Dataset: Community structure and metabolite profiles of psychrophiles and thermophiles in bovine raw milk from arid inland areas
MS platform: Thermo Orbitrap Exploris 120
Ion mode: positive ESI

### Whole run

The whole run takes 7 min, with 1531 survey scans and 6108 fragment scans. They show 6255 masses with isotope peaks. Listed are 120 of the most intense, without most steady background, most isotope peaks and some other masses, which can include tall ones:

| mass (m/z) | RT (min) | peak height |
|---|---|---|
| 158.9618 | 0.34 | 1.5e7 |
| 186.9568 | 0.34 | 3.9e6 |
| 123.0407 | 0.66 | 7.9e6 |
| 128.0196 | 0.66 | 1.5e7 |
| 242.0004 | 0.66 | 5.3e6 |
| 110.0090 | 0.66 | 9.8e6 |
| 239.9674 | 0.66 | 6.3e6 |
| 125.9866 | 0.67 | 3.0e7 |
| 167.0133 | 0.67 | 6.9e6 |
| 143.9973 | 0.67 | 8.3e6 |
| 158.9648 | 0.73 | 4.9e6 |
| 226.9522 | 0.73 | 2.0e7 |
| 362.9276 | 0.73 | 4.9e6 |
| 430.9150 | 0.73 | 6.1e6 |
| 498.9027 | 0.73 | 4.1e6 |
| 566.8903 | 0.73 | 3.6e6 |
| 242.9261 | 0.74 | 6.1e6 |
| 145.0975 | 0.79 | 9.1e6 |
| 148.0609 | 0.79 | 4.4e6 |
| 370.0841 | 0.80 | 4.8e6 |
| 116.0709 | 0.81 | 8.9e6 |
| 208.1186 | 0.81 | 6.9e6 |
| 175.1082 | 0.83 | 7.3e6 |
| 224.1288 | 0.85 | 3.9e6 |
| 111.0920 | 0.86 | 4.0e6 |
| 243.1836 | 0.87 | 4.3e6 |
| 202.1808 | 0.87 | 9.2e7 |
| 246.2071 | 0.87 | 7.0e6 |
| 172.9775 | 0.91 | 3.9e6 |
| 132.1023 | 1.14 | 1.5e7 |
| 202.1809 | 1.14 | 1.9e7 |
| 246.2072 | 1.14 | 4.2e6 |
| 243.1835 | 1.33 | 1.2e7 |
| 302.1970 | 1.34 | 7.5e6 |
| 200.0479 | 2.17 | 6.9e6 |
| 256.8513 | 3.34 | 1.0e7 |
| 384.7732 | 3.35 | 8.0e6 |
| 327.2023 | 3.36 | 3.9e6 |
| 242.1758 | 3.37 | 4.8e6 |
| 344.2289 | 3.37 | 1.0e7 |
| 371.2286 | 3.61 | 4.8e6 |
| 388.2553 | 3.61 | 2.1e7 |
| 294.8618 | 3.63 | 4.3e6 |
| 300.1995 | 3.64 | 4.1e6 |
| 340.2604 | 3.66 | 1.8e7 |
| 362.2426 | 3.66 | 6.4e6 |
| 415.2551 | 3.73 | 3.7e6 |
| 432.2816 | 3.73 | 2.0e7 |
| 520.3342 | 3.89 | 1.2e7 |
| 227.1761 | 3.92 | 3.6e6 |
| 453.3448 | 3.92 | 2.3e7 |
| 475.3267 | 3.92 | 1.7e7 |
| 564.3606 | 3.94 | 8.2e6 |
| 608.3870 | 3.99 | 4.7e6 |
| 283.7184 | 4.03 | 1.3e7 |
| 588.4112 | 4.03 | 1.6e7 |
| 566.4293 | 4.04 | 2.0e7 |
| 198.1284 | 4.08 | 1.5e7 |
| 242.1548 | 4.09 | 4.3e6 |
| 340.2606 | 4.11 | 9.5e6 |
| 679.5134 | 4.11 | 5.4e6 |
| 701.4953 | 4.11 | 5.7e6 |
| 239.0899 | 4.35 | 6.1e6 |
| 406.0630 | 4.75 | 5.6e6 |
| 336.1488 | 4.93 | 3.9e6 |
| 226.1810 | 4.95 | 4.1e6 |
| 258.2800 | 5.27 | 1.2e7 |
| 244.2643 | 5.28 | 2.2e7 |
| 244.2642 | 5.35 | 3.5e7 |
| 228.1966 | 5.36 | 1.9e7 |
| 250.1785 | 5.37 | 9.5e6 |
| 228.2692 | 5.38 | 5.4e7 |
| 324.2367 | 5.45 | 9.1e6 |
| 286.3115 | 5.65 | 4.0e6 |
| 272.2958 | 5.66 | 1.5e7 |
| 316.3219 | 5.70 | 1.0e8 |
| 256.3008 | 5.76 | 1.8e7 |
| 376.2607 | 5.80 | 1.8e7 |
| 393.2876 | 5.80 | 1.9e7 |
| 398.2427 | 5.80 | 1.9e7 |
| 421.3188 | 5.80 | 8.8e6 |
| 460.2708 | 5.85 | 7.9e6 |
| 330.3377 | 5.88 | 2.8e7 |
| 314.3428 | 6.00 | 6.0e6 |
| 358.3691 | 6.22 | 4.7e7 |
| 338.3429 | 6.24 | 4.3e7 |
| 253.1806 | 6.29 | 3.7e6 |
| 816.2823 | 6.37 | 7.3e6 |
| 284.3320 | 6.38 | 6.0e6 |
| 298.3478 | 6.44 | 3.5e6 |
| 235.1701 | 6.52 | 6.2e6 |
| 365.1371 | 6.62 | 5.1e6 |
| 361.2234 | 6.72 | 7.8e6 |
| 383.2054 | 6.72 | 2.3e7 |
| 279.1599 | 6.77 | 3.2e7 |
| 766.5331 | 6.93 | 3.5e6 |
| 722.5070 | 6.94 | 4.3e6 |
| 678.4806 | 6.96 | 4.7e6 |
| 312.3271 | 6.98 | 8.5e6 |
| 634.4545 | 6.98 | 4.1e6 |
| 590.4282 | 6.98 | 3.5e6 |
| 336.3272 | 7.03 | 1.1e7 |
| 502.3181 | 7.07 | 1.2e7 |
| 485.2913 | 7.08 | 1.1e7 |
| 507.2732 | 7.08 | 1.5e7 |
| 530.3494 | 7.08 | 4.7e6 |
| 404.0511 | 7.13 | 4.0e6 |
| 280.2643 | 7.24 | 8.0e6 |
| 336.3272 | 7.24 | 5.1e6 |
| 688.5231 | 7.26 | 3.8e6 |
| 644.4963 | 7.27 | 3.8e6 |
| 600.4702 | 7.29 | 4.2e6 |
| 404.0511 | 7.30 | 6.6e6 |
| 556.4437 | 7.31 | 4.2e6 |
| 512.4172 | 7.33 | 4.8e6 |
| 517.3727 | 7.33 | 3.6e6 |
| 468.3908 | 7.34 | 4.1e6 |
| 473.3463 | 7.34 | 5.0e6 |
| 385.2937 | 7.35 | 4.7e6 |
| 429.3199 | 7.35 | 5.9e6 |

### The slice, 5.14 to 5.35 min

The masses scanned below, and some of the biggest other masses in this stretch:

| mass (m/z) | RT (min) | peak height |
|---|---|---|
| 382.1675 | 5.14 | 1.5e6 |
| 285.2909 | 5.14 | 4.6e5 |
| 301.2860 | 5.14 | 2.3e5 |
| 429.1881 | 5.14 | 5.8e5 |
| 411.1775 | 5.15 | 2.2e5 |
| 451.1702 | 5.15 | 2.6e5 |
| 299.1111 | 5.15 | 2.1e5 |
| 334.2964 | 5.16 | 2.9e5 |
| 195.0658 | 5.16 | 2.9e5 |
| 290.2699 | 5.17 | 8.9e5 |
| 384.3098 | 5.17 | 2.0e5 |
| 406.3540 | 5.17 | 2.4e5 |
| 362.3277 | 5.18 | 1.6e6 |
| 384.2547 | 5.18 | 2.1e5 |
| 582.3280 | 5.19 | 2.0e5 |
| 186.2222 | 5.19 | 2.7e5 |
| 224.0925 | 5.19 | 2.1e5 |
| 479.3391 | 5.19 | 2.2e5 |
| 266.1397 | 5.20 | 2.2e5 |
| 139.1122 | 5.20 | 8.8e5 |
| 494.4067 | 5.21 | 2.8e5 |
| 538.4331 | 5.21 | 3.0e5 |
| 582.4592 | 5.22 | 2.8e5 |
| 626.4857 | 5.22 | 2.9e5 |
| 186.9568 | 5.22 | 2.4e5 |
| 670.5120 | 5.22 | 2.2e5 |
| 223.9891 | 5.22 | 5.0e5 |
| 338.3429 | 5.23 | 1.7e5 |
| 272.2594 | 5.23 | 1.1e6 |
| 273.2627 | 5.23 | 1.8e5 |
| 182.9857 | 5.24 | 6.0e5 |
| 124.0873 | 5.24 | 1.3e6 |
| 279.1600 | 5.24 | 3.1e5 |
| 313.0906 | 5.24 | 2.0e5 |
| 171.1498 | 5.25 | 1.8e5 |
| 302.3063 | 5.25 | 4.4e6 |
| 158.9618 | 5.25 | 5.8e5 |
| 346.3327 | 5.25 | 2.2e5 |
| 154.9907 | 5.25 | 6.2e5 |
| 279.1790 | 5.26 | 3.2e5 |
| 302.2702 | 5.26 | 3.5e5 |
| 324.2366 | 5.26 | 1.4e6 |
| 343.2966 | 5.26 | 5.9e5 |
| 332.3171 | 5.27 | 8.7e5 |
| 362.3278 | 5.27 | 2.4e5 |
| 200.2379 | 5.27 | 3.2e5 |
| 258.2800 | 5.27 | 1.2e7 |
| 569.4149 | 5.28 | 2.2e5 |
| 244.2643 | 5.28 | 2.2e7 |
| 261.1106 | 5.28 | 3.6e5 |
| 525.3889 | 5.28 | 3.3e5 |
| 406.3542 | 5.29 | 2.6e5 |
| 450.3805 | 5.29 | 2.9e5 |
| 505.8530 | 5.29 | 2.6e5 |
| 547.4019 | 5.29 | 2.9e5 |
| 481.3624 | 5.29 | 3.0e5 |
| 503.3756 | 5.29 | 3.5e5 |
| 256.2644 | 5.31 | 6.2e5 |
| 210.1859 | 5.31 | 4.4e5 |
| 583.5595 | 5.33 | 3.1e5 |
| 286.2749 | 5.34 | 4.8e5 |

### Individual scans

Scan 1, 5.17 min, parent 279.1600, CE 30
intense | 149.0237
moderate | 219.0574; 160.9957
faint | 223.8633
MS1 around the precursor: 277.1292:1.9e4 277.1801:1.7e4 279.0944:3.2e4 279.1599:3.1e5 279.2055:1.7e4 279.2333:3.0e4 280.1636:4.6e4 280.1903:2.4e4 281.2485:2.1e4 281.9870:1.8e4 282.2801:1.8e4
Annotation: Ion formula C16H23O4+; adduct and structure open. Estimated probability 1.00. Class: Benzene and substituted derivatives.
Possible structures for C16H22O4 [M+H]+ (probability):
- Dibutyl phthalate, CCCCOC(=O)c1ccccc1C(=O)OCCCC 0.34
- Diisobutyl phthalate, CC(C)COC(=O)c1ccccc1C(=O)OCC(C)C 0.04
- Octyl hydrogen phthalate, CCCCCCCCOC(=O)c1ccccc1C(=O)O 0.03
- other 0.59
Peak assignments:
- m/z 149.0237 C8H5O3+

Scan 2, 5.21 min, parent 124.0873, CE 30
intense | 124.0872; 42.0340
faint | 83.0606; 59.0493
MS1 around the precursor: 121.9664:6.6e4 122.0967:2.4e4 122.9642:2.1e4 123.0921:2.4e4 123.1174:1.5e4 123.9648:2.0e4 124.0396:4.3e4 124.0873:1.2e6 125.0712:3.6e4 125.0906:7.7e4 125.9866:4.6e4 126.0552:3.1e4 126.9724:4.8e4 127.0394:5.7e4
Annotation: Tentatively 3,3'-Iminobispropanenitrile, N#CCCNCCC#N (C6H9N3, [M+H]+). Estimated probability 0.63.
Possible structures for C6H9N3 [M+H]+ (probability):
- 3,3'-Iminobispropanenitrile, N#CCCNCCC#N 0.63
- other 0.37
Peak assignments:
- m/z 42.0340 C2H4N+
- m/z 83.0606 C4H7N2+
- m/z 124.0872 precursor

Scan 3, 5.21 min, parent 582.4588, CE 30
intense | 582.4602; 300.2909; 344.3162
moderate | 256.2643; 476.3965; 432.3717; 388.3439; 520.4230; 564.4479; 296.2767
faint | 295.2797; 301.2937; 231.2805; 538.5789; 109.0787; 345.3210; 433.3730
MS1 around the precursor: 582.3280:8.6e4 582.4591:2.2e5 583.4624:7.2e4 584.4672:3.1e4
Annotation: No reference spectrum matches. Formula candidates: C30H64NO9+, score 0.92. If right, neutral C30H63NO9, [M+H]+. Assuming C30H64NO9+: assigned ions: 564.4479 C30H62NO8+, 520.4230 C28H58NO7+, 476.3965 C26H54NO6+, 388.3439 C22H46NO4+, 344.3162 C20H42NO3+, 300.2909 C18H38NO2+, 256.2643 C16H34NO+. Losses from the precursor: H2O to 564.4479.

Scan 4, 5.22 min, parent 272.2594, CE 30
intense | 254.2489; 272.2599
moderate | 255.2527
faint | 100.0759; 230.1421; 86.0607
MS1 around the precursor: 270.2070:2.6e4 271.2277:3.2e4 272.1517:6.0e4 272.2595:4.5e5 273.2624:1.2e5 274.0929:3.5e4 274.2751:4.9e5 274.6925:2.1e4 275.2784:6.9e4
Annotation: Ion formula C16H34NO2+; adduct and structure open. May be an in-source fragment. Estimated probability 1.00.
Peak assignments:
- m/z 86.0607 C4H8NO+
- m/z 100.0759 C5H10NO+
- m/z 254.2489 C16H32NO+
- m/z 272.2599 precursor

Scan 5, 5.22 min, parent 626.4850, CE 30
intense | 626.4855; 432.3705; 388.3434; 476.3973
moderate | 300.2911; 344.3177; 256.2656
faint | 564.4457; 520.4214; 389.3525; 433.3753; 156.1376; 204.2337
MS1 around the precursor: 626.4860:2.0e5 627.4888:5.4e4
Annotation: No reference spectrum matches. Formula candidates: C32H68NO10+, score 0.64. Assuming C32H68NO10+: peaks explained: 520.4214 C28H58NO7+, 476.3973 C26H54NO6+, 432.3705 C24H50NO5+, 388.3434 C22H46NO4+, 344.3177 C20H42NO3+, 300.2911 C18H38NO2+.

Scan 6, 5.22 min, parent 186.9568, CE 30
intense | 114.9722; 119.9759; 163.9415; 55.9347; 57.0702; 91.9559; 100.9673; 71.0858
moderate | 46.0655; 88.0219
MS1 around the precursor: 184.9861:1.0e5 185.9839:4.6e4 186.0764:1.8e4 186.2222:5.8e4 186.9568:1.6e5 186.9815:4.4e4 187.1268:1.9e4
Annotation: Likely inorganic or metal-containing ion. Estimated probability 0.80.

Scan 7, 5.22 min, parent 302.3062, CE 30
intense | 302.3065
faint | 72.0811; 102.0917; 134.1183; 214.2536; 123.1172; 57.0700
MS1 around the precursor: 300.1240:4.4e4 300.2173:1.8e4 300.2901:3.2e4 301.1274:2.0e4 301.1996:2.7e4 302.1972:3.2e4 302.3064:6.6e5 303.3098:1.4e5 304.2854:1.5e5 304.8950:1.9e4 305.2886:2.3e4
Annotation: Ion formula C18H40NO2+; adduct and structure open. Estimated probability 0.98.
Peak assignments:
- m/z 57.0700 C4H9+
- m/z 72.0811 C4H10N+
- m/z 102.0917 C5H12NO+
- m/z 123.1172 C9H15+
- m/z 134.1183 C6H16NO2+
- m/z 214.2536 C14H32N+
- m/z 302.3065 precursor

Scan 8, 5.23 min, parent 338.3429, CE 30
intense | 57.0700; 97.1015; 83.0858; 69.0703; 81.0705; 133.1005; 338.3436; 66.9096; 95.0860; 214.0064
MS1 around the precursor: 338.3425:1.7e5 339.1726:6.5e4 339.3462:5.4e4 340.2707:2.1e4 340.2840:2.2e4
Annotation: Ion formula C22H44NO+; adduct and structure open. Estimated probability 1.00. Class: Fatty Acyls.
Peak assignments:
- m/z 57.0700 C4H9+
- m/z 69.0703 C5H9+
- m/z 81.0705 C6H9+
- m/z 83.0858 C6H11+
- m/z 95.0860 C7H11+
- m/z 97.1015 C7H13+
- m/z 338.3436 precursor

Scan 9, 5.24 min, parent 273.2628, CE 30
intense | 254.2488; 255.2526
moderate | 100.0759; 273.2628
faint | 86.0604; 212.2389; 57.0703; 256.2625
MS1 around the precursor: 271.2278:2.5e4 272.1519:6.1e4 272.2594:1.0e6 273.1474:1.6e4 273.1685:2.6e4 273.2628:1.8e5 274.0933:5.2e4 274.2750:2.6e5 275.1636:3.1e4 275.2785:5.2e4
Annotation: Ion formula C16H34NO2+; adduct and structure open. The selected precursor is its M+1 isotope peak. Estimated probability 0.95.

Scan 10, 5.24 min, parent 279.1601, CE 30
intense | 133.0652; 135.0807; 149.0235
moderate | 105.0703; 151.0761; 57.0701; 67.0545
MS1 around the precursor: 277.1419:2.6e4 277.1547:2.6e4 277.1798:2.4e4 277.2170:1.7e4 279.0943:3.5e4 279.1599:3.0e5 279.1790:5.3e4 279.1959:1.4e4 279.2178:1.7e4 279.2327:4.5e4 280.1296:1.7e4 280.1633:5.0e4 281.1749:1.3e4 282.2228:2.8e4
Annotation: Likely formula C16H22O4 ([M+H]+, ion C16H23O4+). Estimated probability 0.91.
Peak assignments:
- m/z 57.0701 C4H9+
- m/z 67.0545 C5H7+
- m/z 105.0703 C8H9+
- m/z 133.0652 C9H9O+
- m/z 135.0807 C9H11O+
- m/z 149.0235 C8H5O3+
- m/z 151.0761 C9H11O2+

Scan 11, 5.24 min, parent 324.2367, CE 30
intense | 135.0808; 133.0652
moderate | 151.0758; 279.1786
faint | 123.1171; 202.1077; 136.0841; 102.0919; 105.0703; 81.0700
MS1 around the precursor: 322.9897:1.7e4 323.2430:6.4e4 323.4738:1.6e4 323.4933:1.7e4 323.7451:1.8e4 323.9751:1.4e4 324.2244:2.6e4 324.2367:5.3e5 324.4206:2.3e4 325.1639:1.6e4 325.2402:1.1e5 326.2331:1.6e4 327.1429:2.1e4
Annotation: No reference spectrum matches. Formula candidates: C19H34NOS+, score 0.82. If right, neutral C19H33NOS, [M+H]+. Assuming C19H34NOS+: fragment formulas: 279.1786 C17H27OS+, 135.0808 C9H11O+, 133.0652 C9H9O+, 123.1171 C9H15+, 102.0919 C5H12NO+. Losses from the precursor: C2H7N to 279.1786.

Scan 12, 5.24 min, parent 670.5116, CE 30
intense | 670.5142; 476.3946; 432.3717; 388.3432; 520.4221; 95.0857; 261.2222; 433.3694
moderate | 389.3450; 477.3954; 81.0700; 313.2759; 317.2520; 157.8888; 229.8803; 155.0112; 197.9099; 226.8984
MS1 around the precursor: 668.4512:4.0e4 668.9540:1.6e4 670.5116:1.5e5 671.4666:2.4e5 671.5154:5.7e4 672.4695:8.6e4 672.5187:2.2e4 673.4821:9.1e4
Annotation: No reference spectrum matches. Formula: undetermined. Small ions: 95.0857 C7H11+, 81.0700 C6H9+.

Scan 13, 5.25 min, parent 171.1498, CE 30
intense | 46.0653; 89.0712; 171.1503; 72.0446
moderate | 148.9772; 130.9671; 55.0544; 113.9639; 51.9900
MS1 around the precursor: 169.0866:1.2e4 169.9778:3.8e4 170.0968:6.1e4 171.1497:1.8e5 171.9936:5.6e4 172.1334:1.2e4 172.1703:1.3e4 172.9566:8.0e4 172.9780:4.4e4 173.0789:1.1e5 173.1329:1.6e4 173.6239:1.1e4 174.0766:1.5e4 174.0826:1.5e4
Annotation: [M+H]+ of C9H18N2O, probably 3-Cyclohexyl-1,1-dimethylurea, CN(C)C(=O)NC1CCCCC1. Estimated probability 0.88.
Possible structures for C9H18N2O [M+H]+ (probability):
- 3-Cyclohexyl-1,1-dimethylurea, CN(C)C(=O)NC1CCCCC1 0.88
- other 0.12
Peak assignments:
- m/z 46.0653 C2H8N+
- m/z 55.0544 C4H7+
- m/z 72.0446 C3H6NO+
- m/z 89.0712 C3H9N2O+
- m/z 171.1503 precursor

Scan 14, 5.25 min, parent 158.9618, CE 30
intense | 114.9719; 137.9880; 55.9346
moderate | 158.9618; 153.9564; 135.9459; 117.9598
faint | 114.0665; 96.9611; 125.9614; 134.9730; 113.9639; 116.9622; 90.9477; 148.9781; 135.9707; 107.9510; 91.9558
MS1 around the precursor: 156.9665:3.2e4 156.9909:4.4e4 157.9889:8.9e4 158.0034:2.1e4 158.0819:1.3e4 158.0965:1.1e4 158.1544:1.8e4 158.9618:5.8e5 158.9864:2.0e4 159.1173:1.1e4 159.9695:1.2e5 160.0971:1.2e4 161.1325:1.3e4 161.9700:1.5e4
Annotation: Likely salt cluster ion. Estimated probability 0.80.

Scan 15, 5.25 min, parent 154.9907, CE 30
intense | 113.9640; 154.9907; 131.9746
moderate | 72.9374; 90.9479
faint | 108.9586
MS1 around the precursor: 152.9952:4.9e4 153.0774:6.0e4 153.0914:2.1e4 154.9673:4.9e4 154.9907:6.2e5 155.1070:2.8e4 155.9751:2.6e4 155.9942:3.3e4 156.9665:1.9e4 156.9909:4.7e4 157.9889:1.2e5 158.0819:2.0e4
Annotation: Likely inorganic or metal-containing ion. Estimated probability 0.80.

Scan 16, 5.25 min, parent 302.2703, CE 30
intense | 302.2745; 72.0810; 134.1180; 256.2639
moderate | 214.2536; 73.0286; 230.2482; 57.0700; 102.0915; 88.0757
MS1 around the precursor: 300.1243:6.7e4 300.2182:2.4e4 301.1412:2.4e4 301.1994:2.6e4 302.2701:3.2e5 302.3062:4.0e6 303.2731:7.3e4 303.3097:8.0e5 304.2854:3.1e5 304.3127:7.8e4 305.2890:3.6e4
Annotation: Best ion formula, uncertain: C17H36NO3+. Estimated probability 0.82. The spectrum may be mixed.
Peak assignments:
- m/z 57.0700 C4H9+
- m/z 72.0810 C4H10N+
- m/z 73.0286 C3H5O2+
- m/z 88.0757 C4H10NO+
- m/z 102.0915 C5H12NO+
- m/z 134.1180 C6H16NO2+
- m/z 214.2536 C14H32N+
- m/z 230.2482 C14H32NO+
- m/z 256.2639 C16H34NO+

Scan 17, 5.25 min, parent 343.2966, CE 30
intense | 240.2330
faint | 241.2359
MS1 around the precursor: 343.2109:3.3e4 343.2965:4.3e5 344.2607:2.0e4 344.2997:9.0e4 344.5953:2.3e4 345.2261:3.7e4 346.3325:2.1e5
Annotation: Ion formula C19H39N2O3+; adduct and structure open. Estimated probability 1.00.
Peak assignments:
- m/z 240.2330 C15H30NO+

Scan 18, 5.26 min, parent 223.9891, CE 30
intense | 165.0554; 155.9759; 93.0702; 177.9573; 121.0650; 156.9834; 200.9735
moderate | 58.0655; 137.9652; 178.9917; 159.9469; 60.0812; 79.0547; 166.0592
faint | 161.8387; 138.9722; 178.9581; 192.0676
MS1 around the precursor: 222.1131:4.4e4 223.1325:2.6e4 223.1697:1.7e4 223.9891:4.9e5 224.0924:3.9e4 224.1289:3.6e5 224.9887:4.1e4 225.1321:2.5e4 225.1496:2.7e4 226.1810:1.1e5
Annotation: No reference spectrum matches. Formula: undetermined.

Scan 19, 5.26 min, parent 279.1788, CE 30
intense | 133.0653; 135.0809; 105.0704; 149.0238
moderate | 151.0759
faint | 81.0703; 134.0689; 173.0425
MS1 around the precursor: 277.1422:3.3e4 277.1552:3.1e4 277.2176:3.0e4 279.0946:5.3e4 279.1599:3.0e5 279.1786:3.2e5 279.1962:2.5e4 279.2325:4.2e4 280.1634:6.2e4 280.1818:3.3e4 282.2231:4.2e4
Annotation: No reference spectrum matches. Formula candidates: C17H27OS+, score 0.14. Small ions: 135.0809 C9H11O+, 105.0704 C8H9+, 81.0703 C6H9+. The spectrum may be mixed.

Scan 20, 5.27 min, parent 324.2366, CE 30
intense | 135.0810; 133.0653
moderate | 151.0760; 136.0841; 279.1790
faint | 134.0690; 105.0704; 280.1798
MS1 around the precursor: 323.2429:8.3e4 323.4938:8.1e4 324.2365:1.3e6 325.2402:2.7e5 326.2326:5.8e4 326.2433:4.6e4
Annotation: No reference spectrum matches. Formula candidates: C19H34NOS+, score 0.88. If right, neutral C19H33NOS, [M+H]+. Assuming C19H34NOS+: assigned product ions: 279.1790 C17H27OS+, 135.0810 C9H11O+, 133.0653 C9H9O+, 105.0704 C8H9+. Losses from the precursor: C2H7N to 279.1790.

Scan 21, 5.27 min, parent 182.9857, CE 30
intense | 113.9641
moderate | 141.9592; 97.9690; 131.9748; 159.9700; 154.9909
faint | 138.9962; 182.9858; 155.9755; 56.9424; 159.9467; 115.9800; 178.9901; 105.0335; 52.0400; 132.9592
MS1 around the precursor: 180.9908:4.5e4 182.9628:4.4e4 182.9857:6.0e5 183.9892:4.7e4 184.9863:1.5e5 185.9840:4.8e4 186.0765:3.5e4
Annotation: Likely inorganic or metal-containing ion. Estimated probability 0.80.

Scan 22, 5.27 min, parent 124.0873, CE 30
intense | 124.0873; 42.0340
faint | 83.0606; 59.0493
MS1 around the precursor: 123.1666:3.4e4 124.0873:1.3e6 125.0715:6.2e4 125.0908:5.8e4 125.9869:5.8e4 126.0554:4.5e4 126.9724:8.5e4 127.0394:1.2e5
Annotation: Likely formula C6H9N3 ([M+H]+, ion C6H10N3+). Estimated probability 0.92.
Possible structures for C6H9N3 [M+H]+ (probability):
- 2,4,6-trimethyl-1,3,5-triazine, Cc1nc(C)nc(C)n1 0.43
- 3,3'-Iminobispropanenitrile, N#CCCNCCC#N 0.10
- 2,5-dimethylpyrimidin-4-amine, Cc1ncc(C)c(N)n1 0.03
- other 0.44
Peak assignments:
- m/z 42.0340 C2H4N+
- m/z 83.0606 C4H7N2+
- m/z 124.0873 precursor

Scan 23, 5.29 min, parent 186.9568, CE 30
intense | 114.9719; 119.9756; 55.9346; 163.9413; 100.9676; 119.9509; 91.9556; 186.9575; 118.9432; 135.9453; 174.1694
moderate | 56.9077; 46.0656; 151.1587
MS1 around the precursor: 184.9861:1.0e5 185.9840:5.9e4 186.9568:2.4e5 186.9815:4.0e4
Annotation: Likely inorganic or metal-containing ion. Estimated probability 0.80.

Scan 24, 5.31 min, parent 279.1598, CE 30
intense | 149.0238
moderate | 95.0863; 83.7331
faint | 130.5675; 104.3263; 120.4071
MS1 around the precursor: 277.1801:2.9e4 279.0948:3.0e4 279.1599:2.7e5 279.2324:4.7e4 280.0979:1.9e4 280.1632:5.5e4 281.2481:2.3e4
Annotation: Ion formula C16H23O4+; adduct and structure open. A better scan would help confirm this. Estimated probability 0.98.
Peak assignments:
- m/z 95.0863 C7H11+
- m/z 149.0238 C8H5O3+

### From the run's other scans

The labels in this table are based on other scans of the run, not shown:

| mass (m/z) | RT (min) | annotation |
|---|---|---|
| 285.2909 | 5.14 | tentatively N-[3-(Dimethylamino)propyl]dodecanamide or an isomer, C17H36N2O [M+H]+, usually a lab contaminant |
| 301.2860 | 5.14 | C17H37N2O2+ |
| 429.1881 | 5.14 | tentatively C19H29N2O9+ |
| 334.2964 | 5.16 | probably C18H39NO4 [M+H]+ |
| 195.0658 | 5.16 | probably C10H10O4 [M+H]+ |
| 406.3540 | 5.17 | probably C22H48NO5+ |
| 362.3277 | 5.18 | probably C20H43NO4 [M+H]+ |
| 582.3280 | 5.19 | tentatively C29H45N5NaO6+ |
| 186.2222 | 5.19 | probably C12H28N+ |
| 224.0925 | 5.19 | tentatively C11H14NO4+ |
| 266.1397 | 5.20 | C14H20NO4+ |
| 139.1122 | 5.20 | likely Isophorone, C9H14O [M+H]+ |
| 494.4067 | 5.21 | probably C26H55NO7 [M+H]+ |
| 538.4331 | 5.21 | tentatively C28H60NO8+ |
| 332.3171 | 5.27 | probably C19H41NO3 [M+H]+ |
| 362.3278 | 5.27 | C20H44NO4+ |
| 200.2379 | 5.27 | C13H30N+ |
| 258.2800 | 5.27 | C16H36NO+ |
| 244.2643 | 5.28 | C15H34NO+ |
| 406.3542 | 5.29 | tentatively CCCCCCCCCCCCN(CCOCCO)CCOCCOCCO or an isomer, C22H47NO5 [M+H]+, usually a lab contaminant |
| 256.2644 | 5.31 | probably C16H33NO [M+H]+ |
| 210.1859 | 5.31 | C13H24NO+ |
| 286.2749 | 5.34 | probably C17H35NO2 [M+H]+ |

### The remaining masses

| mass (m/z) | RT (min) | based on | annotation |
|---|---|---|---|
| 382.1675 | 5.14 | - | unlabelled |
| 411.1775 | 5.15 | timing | probably [M+H-H2O]+ of the molecule that gives 429.1881 (tentatively C19H28N2O9) |
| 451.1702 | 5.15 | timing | probably [M+Na]+ of the molecule that gives 429.1881 (tentatively C19H28N2O9) |
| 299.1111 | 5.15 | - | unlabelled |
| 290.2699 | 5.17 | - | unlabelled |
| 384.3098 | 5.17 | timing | probably [M+Na]+ of the molecule that gives 362.3277 (C20H43NO4) |
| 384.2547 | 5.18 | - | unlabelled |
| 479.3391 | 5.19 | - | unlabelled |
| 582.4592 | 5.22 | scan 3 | unlabelled |
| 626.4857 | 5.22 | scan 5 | unlabelled |
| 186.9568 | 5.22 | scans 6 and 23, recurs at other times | probably an inorganic or metal-containing ion (perhaps background, or a peak's tail) |
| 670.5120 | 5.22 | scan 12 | unlabelled |
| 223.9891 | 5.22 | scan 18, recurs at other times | unlabelled (perhaps background, or a peak's tail) |
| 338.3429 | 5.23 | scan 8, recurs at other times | C22H44NO+ (perhaps background, or a peak's tail) |
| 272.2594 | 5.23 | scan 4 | C16H34NO2+ |
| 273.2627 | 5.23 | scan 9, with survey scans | probably an isotope peak of 272.2594 |
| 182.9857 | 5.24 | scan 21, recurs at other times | probably an inorganic or metal-containing ion (perhaps background, or a peak's tail) |
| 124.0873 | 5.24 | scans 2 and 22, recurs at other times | tentatively 3,3'-Iminobispropanenitrile, C6H9N3 [M+H]+ (perhaps background, or a peak's tail) |
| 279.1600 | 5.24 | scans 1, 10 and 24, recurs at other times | probably C16H22O4 [M+H]+ (perhaps background, or a peak's tail) |
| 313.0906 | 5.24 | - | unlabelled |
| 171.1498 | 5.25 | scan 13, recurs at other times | likely 3-Cyclohexyl-1,1-dimethylurea, C9H18N2O [M+H]+ (perhaps background, or a peak's tail) |
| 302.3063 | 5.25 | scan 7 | C18H40NO2+ |
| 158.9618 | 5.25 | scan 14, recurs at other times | probably a salt cluster ion (perhaps background, or a peak's tail) |
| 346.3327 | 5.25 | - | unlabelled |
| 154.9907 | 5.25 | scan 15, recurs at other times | probably an inorganic or metal-containing ion (perhaps background, or a peak's tail) |
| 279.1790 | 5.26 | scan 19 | unlabelled |
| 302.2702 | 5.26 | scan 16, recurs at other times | tentatively C17H36NO3+ (the spectrum may be mixed) (perhaps background, or a peak's tail) |
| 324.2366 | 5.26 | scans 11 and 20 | unlabelled |
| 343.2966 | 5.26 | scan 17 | C19H39N2O3+ |
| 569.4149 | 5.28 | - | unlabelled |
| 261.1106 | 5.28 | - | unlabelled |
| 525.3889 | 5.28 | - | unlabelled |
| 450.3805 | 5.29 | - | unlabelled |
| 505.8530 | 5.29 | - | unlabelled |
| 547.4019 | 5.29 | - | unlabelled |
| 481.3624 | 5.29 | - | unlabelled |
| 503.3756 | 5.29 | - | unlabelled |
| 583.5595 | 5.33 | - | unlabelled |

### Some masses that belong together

- At 5.14 min, 3 masses probably come from one molecule, C19H28N2O9: 429.1881 [M+H]+, 451.1702 [M+Na]+ and 411.1775 [M+H-H2O]+.
- At 5.18 min, 2 masses probably come from one molecule, C20H43NO4: 362.3277 [M+H]+ and 384.3098 [M+Na]+.